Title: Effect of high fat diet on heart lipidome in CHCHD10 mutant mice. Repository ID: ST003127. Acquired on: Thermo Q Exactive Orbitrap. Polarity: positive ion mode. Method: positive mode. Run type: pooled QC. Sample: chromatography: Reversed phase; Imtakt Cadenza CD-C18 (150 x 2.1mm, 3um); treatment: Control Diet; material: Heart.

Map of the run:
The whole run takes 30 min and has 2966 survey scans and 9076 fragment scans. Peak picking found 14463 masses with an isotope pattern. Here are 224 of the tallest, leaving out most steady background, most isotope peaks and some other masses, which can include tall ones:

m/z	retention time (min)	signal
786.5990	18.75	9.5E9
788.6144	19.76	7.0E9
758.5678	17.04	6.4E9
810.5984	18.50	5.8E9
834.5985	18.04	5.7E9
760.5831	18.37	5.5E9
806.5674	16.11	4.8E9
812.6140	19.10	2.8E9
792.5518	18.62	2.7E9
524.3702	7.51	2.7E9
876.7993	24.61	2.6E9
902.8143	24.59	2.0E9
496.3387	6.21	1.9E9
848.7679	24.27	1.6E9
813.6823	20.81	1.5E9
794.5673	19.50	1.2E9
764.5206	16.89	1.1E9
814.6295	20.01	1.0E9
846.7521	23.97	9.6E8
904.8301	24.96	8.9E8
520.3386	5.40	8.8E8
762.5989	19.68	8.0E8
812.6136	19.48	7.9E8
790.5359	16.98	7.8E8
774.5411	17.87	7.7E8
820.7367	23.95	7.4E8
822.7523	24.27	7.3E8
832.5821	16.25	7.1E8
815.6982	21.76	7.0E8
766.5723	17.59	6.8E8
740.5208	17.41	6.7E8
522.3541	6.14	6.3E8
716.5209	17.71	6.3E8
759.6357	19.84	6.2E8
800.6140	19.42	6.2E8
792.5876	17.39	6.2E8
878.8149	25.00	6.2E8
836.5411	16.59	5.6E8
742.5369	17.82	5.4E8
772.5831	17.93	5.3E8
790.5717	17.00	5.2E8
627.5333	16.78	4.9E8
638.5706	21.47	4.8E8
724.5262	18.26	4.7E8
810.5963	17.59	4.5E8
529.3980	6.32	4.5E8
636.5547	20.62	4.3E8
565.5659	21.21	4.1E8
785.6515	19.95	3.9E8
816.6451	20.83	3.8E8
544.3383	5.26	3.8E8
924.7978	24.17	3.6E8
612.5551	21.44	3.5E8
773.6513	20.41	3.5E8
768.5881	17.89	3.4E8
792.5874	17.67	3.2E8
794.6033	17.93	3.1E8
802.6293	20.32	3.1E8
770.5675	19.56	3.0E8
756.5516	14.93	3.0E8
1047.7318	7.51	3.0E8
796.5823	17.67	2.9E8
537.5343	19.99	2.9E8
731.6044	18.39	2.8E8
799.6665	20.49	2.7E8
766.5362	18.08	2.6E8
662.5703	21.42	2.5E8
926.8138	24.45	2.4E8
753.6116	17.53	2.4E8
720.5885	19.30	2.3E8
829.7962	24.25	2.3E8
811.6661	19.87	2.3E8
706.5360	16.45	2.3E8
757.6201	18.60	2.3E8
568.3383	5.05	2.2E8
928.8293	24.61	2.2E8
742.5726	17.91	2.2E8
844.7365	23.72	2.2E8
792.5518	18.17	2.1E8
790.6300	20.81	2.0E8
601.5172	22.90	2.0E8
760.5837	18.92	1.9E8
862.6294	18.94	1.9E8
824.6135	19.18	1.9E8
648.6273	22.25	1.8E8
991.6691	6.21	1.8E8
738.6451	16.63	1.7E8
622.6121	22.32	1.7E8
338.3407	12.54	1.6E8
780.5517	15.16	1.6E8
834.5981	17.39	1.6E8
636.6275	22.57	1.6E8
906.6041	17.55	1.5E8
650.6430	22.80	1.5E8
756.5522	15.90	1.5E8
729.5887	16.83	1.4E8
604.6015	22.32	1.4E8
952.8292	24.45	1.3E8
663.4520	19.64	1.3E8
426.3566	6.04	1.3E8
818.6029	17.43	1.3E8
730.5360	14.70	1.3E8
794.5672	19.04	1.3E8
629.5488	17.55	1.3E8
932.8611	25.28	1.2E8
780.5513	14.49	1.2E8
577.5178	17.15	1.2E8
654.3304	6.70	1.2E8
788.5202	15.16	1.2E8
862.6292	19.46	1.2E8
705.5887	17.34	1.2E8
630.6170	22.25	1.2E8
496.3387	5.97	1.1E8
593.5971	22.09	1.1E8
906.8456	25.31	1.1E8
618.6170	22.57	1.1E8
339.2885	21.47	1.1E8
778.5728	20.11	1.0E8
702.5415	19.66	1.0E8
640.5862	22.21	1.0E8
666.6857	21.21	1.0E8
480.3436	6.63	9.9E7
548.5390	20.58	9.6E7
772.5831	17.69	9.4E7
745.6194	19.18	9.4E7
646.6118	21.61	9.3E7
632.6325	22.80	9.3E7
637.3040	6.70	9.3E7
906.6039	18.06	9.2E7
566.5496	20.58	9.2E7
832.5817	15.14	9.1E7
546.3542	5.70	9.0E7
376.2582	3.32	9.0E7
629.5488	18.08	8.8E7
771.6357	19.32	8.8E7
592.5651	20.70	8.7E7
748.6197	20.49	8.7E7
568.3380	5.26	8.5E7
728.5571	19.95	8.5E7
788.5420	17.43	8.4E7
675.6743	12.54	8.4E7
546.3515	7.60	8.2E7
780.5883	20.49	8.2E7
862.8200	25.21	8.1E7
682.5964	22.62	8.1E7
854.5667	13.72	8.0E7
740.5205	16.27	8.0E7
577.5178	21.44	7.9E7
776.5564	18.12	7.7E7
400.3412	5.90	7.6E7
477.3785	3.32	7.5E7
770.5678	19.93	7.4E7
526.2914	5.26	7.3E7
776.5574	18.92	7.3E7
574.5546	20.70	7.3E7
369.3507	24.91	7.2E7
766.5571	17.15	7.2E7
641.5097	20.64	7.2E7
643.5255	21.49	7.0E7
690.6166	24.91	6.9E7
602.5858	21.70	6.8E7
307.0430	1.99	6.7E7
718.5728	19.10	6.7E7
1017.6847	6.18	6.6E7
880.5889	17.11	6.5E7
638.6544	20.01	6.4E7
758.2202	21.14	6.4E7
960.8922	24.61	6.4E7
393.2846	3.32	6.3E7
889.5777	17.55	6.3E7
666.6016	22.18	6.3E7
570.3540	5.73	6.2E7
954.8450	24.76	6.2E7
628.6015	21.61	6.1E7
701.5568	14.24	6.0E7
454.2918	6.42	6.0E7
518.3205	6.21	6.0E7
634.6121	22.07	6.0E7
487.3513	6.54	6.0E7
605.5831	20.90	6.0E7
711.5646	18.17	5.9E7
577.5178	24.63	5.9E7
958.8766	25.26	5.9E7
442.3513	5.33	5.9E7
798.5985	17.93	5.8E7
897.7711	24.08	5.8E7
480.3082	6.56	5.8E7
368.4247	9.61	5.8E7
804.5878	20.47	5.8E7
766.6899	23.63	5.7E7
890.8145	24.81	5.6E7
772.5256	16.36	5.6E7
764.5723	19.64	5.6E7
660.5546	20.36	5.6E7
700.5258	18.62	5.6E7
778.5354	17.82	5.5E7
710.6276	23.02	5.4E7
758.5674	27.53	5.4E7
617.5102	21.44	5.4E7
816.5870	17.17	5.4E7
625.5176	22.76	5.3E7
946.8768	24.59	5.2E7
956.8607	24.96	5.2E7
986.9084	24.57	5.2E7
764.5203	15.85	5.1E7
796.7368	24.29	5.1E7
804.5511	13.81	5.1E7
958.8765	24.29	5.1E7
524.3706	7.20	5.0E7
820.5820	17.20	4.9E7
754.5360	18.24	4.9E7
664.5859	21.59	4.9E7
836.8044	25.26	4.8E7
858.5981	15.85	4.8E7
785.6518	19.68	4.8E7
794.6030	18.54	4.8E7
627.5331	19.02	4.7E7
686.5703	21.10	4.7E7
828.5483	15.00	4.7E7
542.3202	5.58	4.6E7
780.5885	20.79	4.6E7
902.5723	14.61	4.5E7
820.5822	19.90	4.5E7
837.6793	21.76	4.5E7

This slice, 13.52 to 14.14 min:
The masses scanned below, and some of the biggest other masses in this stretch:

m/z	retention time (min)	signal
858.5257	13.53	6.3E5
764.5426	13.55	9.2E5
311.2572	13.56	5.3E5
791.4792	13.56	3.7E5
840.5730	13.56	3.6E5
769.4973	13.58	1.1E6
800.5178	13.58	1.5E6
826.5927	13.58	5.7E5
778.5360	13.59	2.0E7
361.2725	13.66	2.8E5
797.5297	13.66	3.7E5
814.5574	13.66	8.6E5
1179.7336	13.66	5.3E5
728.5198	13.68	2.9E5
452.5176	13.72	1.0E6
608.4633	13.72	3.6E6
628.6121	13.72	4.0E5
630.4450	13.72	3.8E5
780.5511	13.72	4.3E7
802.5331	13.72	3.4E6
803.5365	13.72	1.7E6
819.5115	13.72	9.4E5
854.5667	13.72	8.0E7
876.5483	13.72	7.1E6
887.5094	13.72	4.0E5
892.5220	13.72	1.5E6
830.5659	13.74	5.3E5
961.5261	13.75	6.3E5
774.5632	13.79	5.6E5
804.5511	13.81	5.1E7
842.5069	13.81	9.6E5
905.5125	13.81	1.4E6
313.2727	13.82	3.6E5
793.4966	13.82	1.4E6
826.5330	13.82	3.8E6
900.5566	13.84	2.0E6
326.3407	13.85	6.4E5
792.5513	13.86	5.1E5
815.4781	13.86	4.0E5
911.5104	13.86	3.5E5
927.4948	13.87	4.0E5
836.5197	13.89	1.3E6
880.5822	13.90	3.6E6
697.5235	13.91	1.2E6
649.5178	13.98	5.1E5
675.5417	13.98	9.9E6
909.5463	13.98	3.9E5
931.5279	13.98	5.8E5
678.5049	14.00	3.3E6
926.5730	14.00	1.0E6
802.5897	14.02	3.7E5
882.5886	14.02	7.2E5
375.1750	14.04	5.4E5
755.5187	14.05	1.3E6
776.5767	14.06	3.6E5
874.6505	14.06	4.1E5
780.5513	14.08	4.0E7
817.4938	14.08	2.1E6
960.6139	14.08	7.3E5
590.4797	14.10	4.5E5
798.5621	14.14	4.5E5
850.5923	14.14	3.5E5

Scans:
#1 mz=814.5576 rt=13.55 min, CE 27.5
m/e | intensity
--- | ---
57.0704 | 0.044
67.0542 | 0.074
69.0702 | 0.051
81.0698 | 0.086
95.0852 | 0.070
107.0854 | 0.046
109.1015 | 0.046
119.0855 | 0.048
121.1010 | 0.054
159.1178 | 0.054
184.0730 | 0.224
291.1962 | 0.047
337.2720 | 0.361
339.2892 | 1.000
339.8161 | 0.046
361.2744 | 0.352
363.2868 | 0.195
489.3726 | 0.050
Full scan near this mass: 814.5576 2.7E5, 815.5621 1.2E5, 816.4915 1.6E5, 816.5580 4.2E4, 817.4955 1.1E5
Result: Composition C44H81NO10P+; not identified further. (p = 0.99). Class: Glycerophospholipids.
Annotated peaks:
- 57.0704 C4H9+
- 67.0542 C5H7+
- 69.0702 C5H9+
- 81.0698 C6H9+
- 95.0852 C7H11+
- 107.0854 C8H11+
- 109.1015 C8H13+
- 119.0855 C9H11+
- 121.1010 C9H13+
- 337.2720 C21H37O3+
- 339.2892 C21H39O3+
- 361.2744 C23H37O3+

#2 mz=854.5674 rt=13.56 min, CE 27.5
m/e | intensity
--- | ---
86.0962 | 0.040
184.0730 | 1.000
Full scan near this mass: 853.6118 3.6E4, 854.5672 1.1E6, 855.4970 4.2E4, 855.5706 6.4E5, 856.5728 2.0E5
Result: [M+H]+ of PC 42:10, C50H80NO8P. (p = 0.97).
Annotated peaks:
- 86.0962 C5H12N+

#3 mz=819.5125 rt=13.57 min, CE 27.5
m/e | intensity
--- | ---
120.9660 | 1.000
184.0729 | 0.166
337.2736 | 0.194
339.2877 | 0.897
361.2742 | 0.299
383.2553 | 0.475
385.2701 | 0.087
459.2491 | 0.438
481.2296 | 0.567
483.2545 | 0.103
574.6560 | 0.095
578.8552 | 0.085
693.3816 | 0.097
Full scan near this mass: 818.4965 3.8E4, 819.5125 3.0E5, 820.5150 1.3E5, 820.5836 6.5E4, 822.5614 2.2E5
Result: Best ion formula, uncertain: C44H77NaO10P+. (p = 0.73).
Annotated peaks:
- 337.2736 C21H37O3+
- 361.2742 C23H37O3+

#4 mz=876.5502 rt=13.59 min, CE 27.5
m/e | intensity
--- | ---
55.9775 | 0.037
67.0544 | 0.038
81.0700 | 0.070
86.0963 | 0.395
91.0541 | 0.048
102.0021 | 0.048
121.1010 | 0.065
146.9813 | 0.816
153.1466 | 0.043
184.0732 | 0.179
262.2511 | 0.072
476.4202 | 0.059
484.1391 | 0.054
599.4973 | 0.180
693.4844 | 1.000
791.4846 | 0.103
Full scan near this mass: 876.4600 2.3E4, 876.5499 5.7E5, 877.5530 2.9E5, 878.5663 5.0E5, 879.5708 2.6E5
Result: Appears at about the same time as scan 2, and together they fit one molecule, C50H80NO8P, as [M+H]+ there and [M+Na]+ here. So this ion is probably C50H80NNaO8P+.
Annotated peaks:
- 81.0700 C6H9+
- 86.0963 C5H12N+
- 91.0541 C7H7+
- 121.1010 C9H13+
- 146.9813 C2H5NaO4P+
- 262.2511 C16H33NNa+

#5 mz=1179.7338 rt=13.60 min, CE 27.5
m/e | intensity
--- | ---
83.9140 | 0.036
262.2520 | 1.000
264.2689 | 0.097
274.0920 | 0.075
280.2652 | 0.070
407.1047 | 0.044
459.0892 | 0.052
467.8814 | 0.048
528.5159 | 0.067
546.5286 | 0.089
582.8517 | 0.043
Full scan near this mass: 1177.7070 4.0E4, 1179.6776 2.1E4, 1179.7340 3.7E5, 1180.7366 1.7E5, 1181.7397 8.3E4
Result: [M+H]+ of C59H106N2O21; a weak lead is GM3 d20:1/16:1, CCCCCCCCCC=CCCCCC(=O)NC(COC1OC(CO)C(OC2OC(CO)C(O)C(OC3(C(=O)O)CC(O)C(NC(C)=O)C(C(O)C(O)CO)O3)C2O)C(O)C1O)C(O)C=CCCCCCCCCCCCCCCC or something close to it. (p = 0.52). Class: Sphingolipids.
Annotated peaks:
- 262.2520 C18H32N+
- 264.2689 C18H34N+
- 274.0920 C11H16NO7+

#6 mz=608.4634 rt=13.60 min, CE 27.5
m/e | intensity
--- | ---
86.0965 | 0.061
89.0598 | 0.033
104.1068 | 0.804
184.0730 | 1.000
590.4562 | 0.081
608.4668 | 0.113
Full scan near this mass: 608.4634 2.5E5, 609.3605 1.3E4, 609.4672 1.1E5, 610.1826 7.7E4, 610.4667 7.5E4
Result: [M+H]+ of LPC 24:0, C32H66NO7P (rule-based lipid annotation). Branching and the place of the chain on the backbone are not determined.
Annotated peaks:
- 86.0965 C5H12N+
- 104.1068 C5H14NO+
- 608.4668 precursor

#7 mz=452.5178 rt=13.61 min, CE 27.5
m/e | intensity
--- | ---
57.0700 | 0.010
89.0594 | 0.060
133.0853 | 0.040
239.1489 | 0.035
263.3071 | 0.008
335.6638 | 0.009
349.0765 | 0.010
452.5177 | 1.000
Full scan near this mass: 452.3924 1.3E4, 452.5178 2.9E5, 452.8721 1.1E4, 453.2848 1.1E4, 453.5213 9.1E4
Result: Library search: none. No formula scored well. By mass alone: 133.0853 C6H13O3+, 89.0594 C4H9O2+, 57.0700 C4H9+. Possible markers: 133.0853 (polyethylene glycol unit), 89.0594 (polyethylene glycol unit).

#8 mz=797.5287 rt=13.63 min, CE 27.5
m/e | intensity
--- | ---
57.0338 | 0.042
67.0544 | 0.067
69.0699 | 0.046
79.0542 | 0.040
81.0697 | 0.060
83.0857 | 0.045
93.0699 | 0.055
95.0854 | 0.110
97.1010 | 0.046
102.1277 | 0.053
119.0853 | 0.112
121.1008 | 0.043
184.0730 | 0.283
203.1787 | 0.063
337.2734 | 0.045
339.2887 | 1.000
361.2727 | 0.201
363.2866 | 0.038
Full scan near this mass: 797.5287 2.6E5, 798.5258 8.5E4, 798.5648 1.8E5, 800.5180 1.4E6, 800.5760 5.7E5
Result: Likely formula C44H77O10P ([M+H]+, ion C44H78O10P+). (p = 0.90). Class: Glycerophospholipids.
Annotated peaks:
- 57.0338 C3H5O+
- 67.0544 C5H7+
- 69.0699 C5H9+
- 81.0697 C6H9+
- 83.0857 C6H11+
- 93.0699 C7H9+
- 95.0854 C7H11+
- 97.1010 C7H13+
- 119.0853 C9H11+
- 121.1008 C9H13+
- 203.1787 C15H23+
- 337.2734 C21H37O3+
- 339.2887 C21H39O3+
- 361.2727 C23H37O3+

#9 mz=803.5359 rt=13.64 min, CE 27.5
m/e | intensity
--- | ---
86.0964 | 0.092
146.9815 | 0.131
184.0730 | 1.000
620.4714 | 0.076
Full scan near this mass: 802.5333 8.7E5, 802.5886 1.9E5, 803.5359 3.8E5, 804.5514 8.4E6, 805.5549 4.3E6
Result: Composition C44H78NNaO8P+; not identified further. (p = 0.97) Class: Glycerophospholipids. What was isolated is the M+1 isotope of that ion.

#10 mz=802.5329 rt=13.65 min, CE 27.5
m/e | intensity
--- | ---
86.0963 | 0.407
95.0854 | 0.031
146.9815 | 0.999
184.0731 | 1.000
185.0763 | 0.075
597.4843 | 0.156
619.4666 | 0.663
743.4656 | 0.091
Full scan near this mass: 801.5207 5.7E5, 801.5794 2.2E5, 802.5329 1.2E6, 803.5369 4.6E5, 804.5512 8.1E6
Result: Composition C44H78NNaO8P+; not identified further. (p = 0.97). Class: Glycerophospholipids.
Annotated peaks:
- 86.0963 C5H12N+
- 146.9815 C2H5NaO4P+

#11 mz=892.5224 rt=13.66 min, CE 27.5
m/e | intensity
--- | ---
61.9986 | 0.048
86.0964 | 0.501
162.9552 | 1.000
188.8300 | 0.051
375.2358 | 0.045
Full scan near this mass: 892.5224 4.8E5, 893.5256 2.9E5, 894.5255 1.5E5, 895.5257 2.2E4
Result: Elutes with scan 2, and the two masses fit one molecule, C50H80NO8P, as [M+H]+ there and [M+K]+ here. Likely the lipid PC 42:10 (C50H80NO8P, [M+K]+). Another ion of the same compound would help confirm this. (p = 0.71).
Annotated peaks:
- 86.0964 C5H12N+
- 162.9552 C2H5KO4P+

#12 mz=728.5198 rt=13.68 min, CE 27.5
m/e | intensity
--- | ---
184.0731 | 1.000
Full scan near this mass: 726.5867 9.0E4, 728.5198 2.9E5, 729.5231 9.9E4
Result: Likely formula C40H74NO8P ([M+H]+, ion C40H75NO8P+). (p = 0.89)

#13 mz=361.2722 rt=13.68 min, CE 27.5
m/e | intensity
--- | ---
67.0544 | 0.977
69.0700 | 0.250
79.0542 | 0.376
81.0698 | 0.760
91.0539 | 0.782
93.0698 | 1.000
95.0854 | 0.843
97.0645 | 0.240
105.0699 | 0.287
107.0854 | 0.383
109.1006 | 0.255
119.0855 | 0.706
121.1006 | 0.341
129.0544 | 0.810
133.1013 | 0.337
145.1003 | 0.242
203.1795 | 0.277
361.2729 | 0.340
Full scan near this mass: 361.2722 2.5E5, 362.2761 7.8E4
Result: Comes out with scan 8, whose fragments include this mass, so it may be a piece formed before the scan. Going by this scan only: Composition C23H37O3+; not identified further. (p = 1.00).
Annotated peaks:
- 67.0544 C5H7+
- 69.0700 C5H9+
- 79.0542 C6H7+
- 81.0698 C6H9+
- 91.0539 C7H7+
- 93.0698 C7H9+
- 95.0854 C7H11+
- 97.0645 C6H9O+
- 105.0699 C8H9+
- 107.0854 C8H11+
- 109.1006 C8H13+
- 119.0855 C9H11+
- 121.1006 C9H13+
- 129.0544 C6H9O3+
- 133.1013 C10H13+
- 145.1003 C11H13+
- 203.1795 C15H23+
- 361.2729 precursor

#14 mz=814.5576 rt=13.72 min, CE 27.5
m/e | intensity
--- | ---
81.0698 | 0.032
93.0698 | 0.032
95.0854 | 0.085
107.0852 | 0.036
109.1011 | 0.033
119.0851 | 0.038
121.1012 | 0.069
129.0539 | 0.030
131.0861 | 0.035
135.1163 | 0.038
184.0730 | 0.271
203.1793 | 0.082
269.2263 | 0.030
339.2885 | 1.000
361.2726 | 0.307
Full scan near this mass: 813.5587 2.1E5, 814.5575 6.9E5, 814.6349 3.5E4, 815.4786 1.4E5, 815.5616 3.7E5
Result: Composition C44H81NO10P+; not identified further. (p = 0.99). Class: Glycerophospholipids.
Annotated peaks:
- 95.0854 C7H11+
- 121.1012 C9H13+
- 203.1793 C15H23+
- 339.2885 C21H39O3+
- 361.2726 C23H37O3+

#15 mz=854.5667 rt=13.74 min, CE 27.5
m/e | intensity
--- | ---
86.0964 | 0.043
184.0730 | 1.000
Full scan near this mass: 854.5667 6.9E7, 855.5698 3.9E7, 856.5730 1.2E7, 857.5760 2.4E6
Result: [M+H]+ of PC 42:10, C50H80NO8P. (p = 0.98).
Annotated peaks:
- 86.0964 C5H12N+

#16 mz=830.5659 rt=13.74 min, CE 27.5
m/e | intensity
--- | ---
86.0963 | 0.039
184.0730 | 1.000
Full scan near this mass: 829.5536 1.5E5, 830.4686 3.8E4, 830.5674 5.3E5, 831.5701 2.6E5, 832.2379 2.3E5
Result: Composition C48H81NO8P+; not identified further. (p = 0.95) Class: Glycerophospholipids.

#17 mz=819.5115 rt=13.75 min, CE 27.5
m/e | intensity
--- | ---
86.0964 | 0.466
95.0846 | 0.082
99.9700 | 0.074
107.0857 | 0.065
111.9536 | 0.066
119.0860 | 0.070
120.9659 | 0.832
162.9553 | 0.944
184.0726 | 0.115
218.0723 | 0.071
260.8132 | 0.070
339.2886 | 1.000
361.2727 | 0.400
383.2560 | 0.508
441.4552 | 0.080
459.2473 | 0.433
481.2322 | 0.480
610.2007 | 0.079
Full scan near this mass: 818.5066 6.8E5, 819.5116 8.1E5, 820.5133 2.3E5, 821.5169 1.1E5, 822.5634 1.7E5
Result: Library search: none. No formula scored well. By mass alone: 107.0857 C8H11+, 86.0964 C5H12N+.

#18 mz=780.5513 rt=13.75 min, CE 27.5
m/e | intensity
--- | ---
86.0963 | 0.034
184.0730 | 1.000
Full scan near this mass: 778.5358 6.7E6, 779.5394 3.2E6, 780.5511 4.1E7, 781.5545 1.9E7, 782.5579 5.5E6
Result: Likely formula C44H78NO8P ([M+H]+, ion C44H79NO8P+). (p = 1.00) Class: Glycerophospholipids.

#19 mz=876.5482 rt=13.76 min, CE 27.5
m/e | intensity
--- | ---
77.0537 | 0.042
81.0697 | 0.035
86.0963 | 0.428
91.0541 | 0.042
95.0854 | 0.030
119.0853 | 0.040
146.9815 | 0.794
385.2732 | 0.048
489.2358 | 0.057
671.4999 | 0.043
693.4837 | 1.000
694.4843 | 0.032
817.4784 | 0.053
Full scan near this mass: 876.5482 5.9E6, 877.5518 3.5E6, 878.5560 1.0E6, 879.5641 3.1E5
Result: This mass peaks at the same time as that of scan 2, and the two masses fit one molecule, C50H80NO8P, as [M+H]+ there and [M+Na]+ here. So this ion is probably C50H80NNaO8P+.
Annotated peaks:
- 86.0963 C5H12N+
- 91.0541 C7H7+
- 146.9815 C2H5NaO4P+
- 385.2732 C25H37O3+
- 489.2358 C25H39NaO6P+
- 817.4784 C47H71NaO8P+ (loss of C3H9N)

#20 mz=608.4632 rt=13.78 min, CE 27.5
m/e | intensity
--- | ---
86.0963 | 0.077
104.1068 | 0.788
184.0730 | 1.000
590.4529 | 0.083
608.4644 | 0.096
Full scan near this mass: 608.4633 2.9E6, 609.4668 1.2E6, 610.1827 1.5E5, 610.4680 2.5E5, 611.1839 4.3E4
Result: Lipid: LPC 24:0 (C32H66NO7P, [M+H]+).
Annotated peaks:
- 86.0963 C5H12N+
- 104.1068 C5H14NO+
- 590.4529 C32H65NO6P+ (loss of H2O)
- 608.4644 precursor

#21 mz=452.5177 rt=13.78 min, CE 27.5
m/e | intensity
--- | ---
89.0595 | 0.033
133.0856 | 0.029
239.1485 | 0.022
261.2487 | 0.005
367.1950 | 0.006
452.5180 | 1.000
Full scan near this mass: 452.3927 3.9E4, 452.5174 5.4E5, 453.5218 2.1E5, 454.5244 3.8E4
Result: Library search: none. No formula scored well. By mass alone: 133.0856 C6H13O3+, 89.0595 C4H9O2+. Possible markers: 133.0856 (polyethylene glycol unit), 89.0595 (polyethylene glycol unit).

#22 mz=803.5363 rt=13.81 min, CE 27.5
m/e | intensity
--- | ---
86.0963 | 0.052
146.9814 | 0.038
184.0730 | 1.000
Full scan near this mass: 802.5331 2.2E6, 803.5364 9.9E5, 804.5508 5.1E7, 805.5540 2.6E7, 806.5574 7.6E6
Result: Composition C44H78NNaO8P+; not identified further. (p = 0.97) Class: Glycerophospholipids. What was isolated is the M+1 isotope of that ion.

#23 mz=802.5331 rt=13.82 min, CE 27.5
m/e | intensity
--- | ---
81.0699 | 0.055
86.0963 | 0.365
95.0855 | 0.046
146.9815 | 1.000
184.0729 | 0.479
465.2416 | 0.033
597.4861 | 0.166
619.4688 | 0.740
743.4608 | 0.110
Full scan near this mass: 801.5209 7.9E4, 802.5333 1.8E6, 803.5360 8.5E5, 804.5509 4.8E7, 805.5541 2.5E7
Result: Appears at about the same time as scan 18, and together they fit one molecule, C44H78NO8P, as [M+H]+ there and [M+Na]+ here. So this ion is probably C44H78NNaO8P+.
Annotated peaks:
- 81.0699 C6H9+
- 86.0963 C5H12N+
- 95.0855 C7H11+
- 146.9815 C2H5NaO4P+
- 743.4608 C41H69NaO8P+ (loss of C3H9N)

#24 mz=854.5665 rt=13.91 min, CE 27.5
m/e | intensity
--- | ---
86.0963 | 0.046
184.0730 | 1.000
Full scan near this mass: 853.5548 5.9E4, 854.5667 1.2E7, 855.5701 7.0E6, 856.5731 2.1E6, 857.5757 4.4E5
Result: [M+H]+ of PC 42:10, C50H80NO8P. (p = 0.98).
Annotated peaks:
- 86.0963 C5H12N+

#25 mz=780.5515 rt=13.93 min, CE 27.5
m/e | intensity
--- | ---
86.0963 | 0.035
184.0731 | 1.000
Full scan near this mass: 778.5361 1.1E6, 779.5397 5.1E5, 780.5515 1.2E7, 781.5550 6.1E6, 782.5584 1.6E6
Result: Likely formula C44H78NO8P ([M+H]+, ion C44H79NO8P+). (p = 1.00) Class: Glycerophospholipids.

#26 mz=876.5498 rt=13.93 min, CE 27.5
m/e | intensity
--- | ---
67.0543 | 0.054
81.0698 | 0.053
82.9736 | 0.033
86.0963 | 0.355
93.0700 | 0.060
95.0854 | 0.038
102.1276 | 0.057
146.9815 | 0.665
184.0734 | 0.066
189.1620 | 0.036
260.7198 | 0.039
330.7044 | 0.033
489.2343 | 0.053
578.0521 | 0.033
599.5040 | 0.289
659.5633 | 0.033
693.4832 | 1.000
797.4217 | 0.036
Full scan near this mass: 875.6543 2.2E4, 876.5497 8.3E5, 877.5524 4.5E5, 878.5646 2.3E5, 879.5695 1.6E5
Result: This mass peaks at the same time as that of scan 2, and the two masses fit one molecule, C50H80NO8P, as [M+H]+ there and [M+Na]+ here. Tentatively the lipid PC 42:10 (C50H80NO8P, [M+Na]+). (p = 0.62).
Annotated peaks:
- 67.0543 C5H7+
- 81.0698 C6H9+
- 86.0963 C5H12N+
- 93.0700 C7H9+
- 102.1276 C6H16N+
- 146.9815 C2H5NaO4P+
- 599.5040 C39H67O4+

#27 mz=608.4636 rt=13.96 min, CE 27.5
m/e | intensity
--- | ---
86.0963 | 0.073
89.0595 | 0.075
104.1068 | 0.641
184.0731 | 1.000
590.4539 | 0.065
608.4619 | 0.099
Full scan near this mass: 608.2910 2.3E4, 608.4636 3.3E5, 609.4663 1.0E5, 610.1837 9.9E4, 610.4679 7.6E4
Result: [M+H]+ of LPC 24:0, C32H66NO7P (rule-based lipid annotation).
Annotated peaks:
- 86.0963 C5H12N+
- 104.1068 C5H14NO+
- 590.4539 C32H65NO6P+ (loss of H2O)
- 608.4619 precursor

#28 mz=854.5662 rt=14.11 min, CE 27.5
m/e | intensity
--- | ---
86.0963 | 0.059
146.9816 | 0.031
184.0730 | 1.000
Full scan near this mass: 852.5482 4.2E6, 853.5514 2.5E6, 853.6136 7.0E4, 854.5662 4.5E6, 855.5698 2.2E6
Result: [M+H]+ of PC 42:10, C50H80NO8P. (p = 0.97).
Annotated peaks:
- 86.0963 C5H12N+

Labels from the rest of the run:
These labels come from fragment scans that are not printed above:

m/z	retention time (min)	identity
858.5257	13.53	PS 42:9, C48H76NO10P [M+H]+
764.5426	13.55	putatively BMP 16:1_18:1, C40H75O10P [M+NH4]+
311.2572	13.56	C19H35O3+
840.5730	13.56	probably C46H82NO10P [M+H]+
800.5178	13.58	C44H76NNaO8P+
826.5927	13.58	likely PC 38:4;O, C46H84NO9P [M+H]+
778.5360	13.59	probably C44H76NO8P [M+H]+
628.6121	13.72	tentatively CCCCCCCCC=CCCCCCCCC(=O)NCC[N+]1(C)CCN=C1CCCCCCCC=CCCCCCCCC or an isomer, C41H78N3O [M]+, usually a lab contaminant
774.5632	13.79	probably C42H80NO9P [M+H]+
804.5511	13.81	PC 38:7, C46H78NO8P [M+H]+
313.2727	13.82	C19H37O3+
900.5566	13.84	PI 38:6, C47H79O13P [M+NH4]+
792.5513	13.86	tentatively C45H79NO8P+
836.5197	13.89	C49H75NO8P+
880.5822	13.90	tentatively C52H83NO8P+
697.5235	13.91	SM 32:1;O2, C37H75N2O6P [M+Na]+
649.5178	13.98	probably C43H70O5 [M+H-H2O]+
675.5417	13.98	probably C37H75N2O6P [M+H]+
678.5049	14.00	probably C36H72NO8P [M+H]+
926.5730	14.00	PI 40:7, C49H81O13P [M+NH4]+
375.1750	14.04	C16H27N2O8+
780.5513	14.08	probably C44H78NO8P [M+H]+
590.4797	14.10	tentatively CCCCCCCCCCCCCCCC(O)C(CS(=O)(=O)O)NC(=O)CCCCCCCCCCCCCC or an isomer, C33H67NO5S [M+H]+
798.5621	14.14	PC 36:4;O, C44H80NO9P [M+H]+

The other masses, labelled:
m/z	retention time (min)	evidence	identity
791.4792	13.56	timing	probably [M+2Na-H]+ of the molecule that gives 764.5426 (putatively BMP 16:1_18:1)
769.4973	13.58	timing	probably [M+Na]+ of the molecule that gives 764.5426 (putatively BMP 16:1_18:1)
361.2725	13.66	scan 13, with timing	C23H37O3+, probably an in-source fragment of the molecule that gives 797.5297 (C44H77O10P)
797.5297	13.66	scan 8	probably C44H77O10P [M+H]+
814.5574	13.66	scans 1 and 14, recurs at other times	C44H81NO10P+ (perhaps background, or a peak's tail)
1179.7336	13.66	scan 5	tentatively GM3 d20:1/16:1 or an isomer, C59H106N2O21 [M+H]+
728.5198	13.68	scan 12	probably C40H74NO8P [M+H]+
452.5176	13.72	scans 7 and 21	unlabelled
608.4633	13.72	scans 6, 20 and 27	LPC 24:0, C32H66NO7P [M+H]+
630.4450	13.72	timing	probably [M+Na]+ of the molecule that gives 608.4633 (LPC 24:0)
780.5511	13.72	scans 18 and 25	probably C44H78NO8P [M+H]+
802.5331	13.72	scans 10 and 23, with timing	probably [M+Na]+ of the molecule that gives 780.5511 (C44H78NO8P)
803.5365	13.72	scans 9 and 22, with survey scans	probably an isotope peak of 802.5331
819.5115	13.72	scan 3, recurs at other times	tentatively C44H77NaO10P+ (perhaps background, or a peak's tail)
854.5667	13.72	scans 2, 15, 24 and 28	PC 42:10, C50H80NO8P [M+H]+
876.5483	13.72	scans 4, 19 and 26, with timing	probably [M+Na]+ of the molecule that gives 854.5667 (PC 42:10)
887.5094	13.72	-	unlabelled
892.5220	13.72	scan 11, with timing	probably [M+K]+ of the molecule that gives 854.5667 (PC 42:10)
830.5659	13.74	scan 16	C48H81NO8P+
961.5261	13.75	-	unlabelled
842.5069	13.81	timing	probably [M+K]+ of the molecule that gives 804.5511 (PC 38:7)
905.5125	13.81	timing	probably [M+Na]+ of the molecule that gives 900.5566 (PI 38:6)
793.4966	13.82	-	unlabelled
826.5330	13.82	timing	probably [M+Na]+ of the molecule that gives 804.5511 (PC 38:7)
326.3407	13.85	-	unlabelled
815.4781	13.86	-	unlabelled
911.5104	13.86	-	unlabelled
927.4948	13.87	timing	probably [M+2Na-H]+ of the molecule that gives 900.5566 (PI 38:6)
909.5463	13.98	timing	probably [M+H]+ of the molecule that gives 926.5730 (PI 40:7)
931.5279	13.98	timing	probably [M+Na]+ of the molecule that gives 926.5730 (PI 40:7)
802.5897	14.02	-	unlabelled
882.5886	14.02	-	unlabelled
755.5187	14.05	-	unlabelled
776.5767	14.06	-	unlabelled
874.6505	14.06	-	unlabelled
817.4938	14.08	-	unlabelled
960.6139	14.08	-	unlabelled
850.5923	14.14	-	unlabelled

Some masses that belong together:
- At 13.55 min, 3 masses probably come from one molecule, putatively BMP 16:1_18:1 (C40H75O10P): 764.5426 [M+NH4]+, 769.4973 [M+Na]+ and 791.4792 [M+2Na-H]+.
- At 13.66 min, 2 masses probably come from one molecule, C44H77O10P: 797.5297 [M+H]+ and 361.2725 fragment.
- At 13.72 min, 3 masses probably come from one molecule, PC 42:10 (C50H80NO8P): 854.5667 [M+H]+, 876.5483 [M+Na]+ and 892.5220 [M+K]+.
- At 13.72 min, 2 masses probably come from one molecule, LPC 24:0 (C32H66NO7P): 608.4633 [M+H]+ and 630.4450 [M+Na]+.
- At 13.72 min, 2 masses probably come from one molecule, C44H78NO8P: 780.5511 [M+H]+ and 802.5331 [M+Na]+.
- At 13.81 min, 3 masses probably come from one molecule, PC 38:7 (C46H78NO8P): 804.5511 [M+H]+, 826.5330 [M+Na]+ and 842.5069 [M+K]+.
- At 13.84 min, 3 masses probably come from one molecule, PI 38:6 (C47H79O13P): 900.5566 [M+NH4]+, 905.5125 [M+Na]+ and 927.4948 [M+2Na-H]+.
- At 14.00 min, 3 masses probably come from one molecule, PI 40:7 (C49H81O13P): 926.5730 [M+NH4]+, 909.5463 [M+H]+ and 931.5279 [M+Na]+.